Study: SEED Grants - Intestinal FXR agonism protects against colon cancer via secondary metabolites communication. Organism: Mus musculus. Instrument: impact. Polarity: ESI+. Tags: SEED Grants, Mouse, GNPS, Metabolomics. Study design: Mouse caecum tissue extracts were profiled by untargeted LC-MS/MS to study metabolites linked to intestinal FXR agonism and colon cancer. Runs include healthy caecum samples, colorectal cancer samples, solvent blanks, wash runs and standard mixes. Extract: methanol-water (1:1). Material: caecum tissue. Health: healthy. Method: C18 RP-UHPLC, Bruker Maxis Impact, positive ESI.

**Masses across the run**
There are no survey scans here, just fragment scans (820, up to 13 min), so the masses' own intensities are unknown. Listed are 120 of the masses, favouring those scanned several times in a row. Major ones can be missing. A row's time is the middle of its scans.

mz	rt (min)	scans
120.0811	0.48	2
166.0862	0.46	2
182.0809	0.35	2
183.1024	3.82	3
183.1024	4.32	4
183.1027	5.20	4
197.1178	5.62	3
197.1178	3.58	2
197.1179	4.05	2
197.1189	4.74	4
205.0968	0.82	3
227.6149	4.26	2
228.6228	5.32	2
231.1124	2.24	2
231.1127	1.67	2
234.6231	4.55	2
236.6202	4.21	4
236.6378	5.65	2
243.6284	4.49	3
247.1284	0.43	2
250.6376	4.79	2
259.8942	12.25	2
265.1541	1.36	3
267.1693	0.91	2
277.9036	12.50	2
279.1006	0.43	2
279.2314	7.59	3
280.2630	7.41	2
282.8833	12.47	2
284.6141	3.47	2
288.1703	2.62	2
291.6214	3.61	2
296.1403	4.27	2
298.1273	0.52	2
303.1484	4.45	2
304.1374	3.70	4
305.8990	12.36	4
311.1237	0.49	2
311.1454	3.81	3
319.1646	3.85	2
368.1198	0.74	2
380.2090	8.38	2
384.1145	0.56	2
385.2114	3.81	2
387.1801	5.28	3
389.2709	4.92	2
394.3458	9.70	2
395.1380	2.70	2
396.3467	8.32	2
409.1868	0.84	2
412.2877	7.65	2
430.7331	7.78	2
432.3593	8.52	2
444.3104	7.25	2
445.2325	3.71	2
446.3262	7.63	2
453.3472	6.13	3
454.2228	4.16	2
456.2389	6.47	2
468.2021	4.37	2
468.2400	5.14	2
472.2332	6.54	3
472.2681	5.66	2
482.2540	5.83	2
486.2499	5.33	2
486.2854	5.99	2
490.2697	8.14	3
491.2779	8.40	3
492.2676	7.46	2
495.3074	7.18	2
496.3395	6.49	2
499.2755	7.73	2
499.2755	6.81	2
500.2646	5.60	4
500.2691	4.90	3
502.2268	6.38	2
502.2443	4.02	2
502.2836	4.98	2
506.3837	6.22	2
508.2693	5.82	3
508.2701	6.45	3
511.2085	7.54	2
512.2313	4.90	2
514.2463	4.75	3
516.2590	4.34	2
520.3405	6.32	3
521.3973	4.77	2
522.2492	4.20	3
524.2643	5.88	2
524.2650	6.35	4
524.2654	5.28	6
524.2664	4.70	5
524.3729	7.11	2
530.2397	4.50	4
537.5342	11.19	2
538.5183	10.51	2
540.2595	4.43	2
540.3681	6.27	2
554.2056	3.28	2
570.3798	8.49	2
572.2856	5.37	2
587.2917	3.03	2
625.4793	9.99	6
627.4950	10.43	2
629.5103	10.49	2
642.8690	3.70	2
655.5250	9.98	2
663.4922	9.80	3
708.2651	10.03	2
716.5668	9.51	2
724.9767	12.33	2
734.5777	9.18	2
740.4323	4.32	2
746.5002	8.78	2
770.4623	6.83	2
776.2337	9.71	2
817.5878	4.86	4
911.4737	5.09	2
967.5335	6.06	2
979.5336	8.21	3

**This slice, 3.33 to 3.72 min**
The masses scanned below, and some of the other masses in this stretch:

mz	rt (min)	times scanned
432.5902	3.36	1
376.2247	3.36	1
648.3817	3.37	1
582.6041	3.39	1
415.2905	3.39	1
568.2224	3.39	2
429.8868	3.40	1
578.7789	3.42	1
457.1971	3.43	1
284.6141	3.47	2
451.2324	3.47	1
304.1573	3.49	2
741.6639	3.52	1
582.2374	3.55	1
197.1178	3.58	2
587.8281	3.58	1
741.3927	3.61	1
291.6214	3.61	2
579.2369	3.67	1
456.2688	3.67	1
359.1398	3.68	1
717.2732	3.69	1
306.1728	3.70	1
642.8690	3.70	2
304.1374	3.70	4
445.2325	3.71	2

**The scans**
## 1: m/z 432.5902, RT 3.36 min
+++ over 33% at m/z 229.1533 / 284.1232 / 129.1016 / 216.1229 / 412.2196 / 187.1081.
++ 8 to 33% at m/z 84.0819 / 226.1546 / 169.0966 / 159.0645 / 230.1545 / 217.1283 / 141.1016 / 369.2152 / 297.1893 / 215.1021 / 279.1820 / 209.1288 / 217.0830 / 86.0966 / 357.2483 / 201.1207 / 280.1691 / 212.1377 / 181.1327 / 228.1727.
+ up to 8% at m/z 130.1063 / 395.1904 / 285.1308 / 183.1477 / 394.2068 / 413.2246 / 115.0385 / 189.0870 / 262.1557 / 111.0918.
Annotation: By mass alone: 115.0385 C5H7O3+, 111.0918 C6H11N2+, 86.0966 C5H12N+.

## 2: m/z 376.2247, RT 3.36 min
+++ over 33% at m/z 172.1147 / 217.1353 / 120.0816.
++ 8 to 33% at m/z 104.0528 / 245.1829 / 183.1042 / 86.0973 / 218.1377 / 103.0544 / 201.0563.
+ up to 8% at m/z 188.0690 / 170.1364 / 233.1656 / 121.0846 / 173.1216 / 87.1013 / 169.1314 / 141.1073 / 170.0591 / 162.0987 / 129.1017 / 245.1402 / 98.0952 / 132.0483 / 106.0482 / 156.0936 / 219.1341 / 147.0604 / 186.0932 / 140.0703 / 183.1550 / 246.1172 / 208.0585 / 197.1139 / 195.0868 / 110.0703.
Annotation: Tentative composition C17H34N3O4S+. A better scan would help confirm this.
Chance of each structure for C17H33N3O4S [M+H]+:
  Met-Leu-Leu, CSCCC(N)C(=O)NC(CC(C)C)C(=O)NC(CC(C)C)C(=O)O, p=10%
  Met-Ile-Ile, CCC(C)C(NC(=O)C(NC(=O)C(N)CCSC)C(C)CC)C(=O)O, p=8%
  Met-Ile-Leu, CCC(C)C(NC(=O)C(N)CCSC)C(=O)NC(CC(C)C)C(=O)O, p=6%
  Leu-Met-Leu, CSCCC(NC(=O)C(N)CC(C)C)C(=O)NC(CC(C)C)C(=O)O, p=3%
  Met-Leu-Ile, CCC(C)C(NC(=O)C(CC(C)C)NC(=O)C(N)CCSC)C(=O)O, p=3%
  none of these, p=70%
Peak formulas, by exact mass:
  m/z 233.1656 C14H21N2O+
  m/z 172.1147 C9H18NS+
  m/z 132.0483 C5H10NOS+
  m/z 129.1017 C6H13N2O+
  m/z 120.0816 C8H10N+
  m/z 104.0528 C4H10NS+
  m/z 103.0544 C8H7+
  m/z 86.0973 C5H12N+

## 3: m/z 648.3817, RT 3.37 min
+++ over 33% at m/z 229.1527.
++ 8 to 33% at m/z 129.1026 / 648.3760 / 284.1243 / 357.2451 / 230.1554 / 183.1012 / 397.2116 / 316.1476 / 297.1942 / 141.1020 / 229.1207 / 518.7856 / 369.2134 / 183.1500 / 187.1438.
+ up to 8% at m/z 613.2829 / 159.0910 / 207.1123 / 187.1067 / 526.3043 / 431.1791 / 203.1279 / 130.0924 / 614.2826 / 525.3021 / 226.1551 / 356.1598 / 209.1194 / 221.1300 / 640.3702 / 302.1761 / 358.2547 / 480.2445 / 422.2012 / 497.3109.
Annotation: By mass alone: 159.0910 C10H11N2+, 141.1020 C7H13N2O+, 129.1026 C6H13N2O+.

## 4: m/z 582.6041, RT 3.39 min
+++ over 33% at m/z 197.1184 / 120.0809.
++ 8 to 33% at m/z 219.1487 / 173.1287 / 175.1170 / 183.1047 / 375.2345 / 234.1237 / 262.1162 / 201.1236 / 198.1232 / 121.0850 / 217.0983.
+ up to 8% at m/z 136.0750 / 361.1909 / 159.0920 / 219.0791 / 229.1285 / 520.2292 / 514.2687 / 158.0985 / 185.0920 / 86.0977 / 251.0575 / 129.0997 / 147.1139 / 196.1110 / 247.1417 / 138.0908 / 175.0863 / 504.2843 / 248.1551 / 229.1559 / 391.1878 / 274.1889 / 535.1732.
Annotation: By mass alone: 173.1287 C8H17N2O2+, 159.0920 C10H11N2+, 120.0809 C8H10N+. Commonly read as 120.0809 (phenylalanine immonium), though other structures fit.

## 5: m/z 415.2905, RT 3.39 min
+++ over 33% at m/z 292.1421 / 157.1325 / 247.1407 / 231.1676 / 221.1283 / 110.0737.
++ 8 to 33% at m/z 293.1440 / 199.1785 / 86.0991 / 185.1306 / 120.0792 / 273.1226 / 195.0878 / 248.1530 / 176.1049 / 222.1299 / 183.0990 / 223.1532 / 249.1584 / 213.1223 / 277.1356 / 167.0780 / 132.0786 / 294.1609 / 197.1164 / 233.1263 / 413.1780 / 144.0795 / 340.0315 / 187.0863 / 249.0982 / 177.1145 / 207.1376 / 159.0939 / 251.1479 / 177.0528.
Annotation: Tentative composition C20H39N4O5+. A better scan would help confirm this.

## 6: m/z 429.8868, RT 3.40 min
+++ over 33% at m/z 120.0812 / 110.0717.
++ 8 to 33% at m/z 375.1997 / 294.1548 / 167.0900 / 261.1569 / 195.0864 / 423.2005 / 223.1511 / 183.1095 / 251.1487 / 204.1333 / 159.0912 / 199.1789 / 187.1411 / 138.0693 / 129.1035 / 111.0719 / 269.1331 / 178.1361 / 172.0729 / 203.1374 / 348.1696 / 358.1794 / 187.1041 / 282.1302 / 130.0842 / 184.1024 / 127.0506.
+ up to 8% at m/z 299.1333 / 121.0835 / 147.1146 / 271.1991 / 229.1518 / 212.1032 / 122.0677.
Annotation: By mass alone: 159.0912 C10H11N2+, 127.0506 C5H7N2O2+, 120.0812 C8H10N+. Commonly read as 120.0812 (phenylalanine immonium), though other structures fit.

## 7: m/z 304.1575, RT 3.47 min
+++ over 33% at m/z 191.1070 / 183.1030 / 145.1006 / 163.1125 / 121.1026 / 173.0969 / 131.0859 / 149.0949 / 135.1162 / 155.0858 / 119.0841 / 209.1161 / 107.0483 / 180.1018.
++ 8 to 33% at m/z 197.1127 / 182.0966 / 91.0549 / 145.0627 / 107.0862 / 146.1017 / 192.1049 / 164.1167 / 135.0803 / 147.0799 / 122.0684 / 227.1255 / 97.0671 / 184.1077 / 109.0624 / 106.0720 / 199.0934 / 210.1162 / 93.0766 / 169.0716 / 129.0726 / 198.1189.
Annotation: By mass alone: 155.0858 C12H11+, 145.1006 C11H13+, 135.1162 C10H15+, 131.0859 C10H11+, 107.0862 C8H11+.

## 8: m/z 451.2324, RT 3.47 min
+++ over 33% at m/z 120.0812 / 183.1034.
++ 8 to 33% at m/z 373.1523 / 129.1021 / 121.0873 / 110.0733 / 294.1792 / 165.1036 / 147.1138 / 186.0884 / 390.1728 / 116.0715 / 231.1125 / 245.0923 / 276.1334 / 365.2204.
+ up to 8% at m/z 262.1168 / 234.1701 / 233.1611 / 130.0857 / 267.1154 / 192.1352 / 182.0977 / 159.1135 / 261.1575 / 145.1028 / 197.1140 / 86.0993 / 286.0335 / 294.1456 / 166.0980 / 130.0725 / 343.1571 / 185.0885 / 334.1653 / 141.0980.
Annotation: By mass alone: 129.1021 C6H13N2O+, 120.0812 C8H10N+. Commonly read as 120.0812 (phenylalanine immonium), though other structures fit.

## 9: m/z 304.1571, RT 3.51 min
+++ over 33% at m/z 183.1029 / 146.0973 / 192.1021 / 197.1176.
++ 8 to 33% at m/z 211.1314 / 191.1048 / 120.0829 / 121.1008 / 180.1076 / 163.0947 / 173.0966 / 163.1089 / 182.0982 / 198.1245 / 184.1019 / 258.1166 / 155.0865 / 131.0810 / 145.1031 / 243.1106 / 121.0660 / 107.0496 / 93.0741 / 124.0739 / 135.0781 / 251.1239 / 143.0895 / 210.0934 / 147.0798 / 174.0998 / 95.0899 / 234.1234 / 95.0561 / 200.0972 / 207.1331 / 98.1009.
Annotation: Precursor loses C2H6O to 258.1166. By mass alone: 131.0810 C5H11N2O2+, 121.1008 C9H13+.

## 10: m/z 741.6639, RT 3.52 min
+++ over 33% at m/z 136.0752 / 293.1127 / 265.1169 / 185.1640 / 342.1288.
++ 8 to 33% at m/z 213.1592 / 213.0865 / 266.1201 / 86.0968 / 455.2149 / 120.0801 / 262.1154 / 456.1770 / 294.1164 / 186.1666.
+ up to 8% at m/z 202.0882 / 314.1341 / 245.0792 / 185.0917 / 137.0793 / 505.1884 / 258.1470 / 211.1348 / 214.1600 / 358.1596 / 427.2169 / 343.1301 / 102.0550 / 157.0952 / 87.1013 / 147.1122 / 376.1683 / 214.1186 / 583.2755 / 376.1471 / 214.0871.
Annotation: By mass alone: 120.0801 C8H10N+, 86.0968 C5H12N+.

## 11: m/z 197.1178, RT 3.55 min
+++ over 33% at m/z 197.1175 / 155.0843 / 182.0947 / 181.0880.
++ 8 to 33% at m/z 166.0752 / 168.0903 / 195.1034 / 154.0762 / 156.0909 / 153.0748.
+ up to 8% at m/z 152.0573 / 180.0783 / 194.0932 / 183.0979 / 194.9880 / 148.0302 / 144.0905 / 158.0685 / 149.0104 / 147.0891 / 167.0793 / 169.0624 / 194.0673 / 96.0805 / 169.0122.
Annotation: Tentative composition C11H17O3+. May be an in-source fragment.

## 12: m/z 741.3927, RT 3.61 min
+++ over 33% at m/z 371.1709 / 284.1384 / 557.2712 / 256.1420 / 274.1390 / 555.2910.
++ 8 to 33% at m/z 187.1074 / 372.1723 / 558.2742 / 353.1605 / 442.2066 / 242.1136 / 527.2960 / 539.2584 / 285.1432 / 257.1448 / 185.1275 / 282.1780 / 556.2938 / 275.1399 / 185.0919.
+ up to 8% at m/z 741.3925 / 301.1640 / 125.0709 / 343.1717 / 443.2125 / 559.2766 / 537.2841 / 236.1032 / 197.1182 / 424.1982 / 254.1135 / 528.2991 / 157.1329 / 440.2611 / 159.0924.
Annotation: Ion C36H53N8O9+, likely [M+H]+ of C36H52N8O9; structure open.
Chance of each structure for C36H52N8O9 [M+H]+:
  CCC(C)C(NC(=O)C(C)N)C(=O)N1CCCC1C(=O)NC(Cc1c[nH]c2ccccc12)C(=O)NC(CO)C(=O)N1CCCC1C(=O)NC(C)C(=O)O (in silico), p=12%
  none of these, p=88%
Peak formulas, by exact mass:
  m/z 741.3925 C36H53N8O9+ precursor
  m/z 557.2712 C27H37N6O7+
  m/z 555.2910 C28H39N6O6+
  m/z 301.1640 C15H25O6+
  m/z 284.1384 C16H18N3O2+
  m/z 282.1780 C9H24N5O5+
  m/z 274.1390 C11H20N3O5+
  m/z 254.1135 C11H16N3O4+
  m/z 242.1136 C10H16N3O4+
  m/z 236.1032 C11H14N3O3+
  m/z 187.1074 C8H15N2O3+
  m/z 185.0919 C8H13N2O3+
  m/z 159.0924 C10H11N2+
  m/z 157.1329 C8H17N2O+
  m/z 125.0709 C6H9N2O+

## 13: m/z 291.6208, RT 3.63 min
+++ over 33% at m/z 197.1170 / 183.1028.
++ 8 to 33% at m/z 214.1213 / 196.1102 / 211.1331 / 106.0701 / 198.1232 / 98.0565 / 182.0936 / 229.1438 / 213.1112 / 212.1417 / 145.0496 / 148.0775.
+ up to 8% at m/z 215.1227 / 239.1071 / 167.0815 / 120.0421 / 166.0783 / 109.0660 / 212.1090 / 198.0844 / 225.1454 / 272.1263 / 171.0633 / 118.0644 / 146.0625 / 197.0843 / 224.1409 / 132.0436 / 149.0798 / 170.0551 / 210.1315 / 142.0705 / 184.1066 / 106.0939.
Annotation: Unassigned.

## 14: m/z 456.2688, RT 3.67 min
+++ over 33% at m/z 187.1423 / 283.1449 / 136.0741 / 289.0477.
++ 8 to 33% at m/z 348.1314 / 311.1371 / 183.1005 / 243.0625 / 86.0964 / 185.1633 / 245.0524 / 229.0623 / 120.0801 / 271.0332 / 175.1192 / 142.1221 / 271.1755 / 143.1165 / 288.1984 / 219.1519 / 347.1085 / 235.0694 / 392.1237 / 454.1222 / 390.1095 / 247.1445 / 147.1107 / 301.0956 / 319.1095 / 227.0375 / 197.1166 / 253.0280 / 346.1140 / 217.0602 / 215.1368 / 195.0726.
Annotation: By mass alone: 120.0801 C8H10N+, 86.0964 C5H12N+. Commonly read as 120.0801 (phenylalanine immonium), 86.0964 (leucine or isoleucine immonium), though other structures fit.

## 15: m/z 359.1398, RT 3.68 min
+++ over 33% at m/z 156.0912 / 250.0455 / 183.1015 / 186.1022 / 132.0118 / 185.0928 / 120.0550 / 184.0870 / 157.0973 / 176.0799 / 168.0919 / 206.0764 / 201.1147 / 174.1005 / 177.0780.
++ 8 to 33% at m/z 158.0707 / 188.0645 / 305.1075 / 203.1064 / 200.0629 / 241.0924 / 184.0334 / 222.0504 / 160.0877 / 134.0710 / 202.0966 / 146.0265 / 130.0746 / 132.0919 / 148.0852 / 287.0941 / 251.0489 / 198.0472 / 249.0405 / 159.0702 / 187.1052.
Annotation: Precursor loses 3 H2O to 305.1075. By mass alone: 158.0707 C9H8N3+, 134.0710 C7H8N3+, 120.0550 C6H6N3+.

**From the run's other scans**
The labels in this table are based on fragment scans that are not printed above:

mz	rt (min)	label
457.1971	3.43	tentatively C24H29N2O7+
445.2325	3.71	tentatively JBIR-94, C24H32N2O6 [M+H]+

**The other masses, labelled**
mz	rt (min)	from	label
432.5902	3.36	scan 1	unlabelled
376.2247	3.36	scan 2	tentatively C17H34N3O4S+
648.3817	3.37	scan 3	unlabelled
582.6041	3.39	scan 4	unlabelled
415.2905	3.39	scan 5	tentatively C20H39N4O5+
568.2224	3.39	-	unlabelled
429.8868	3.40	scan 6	unlabelled
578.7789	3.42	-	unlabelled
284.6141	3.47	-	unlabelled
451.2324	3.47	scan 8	unlabelled
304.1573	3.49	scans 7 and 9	unlabelled
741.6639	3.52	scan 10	unlabelled
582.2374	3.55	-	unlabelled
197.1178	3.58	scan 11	tentatively C11H17O3+
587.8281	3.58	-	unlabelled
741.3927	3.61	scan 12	probably C36H52N8O9 [M+H]+
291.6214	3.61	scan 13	unlabelled
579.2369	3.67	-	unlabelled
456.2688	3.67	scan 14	unlabelled
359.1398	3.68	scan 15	unlabelled
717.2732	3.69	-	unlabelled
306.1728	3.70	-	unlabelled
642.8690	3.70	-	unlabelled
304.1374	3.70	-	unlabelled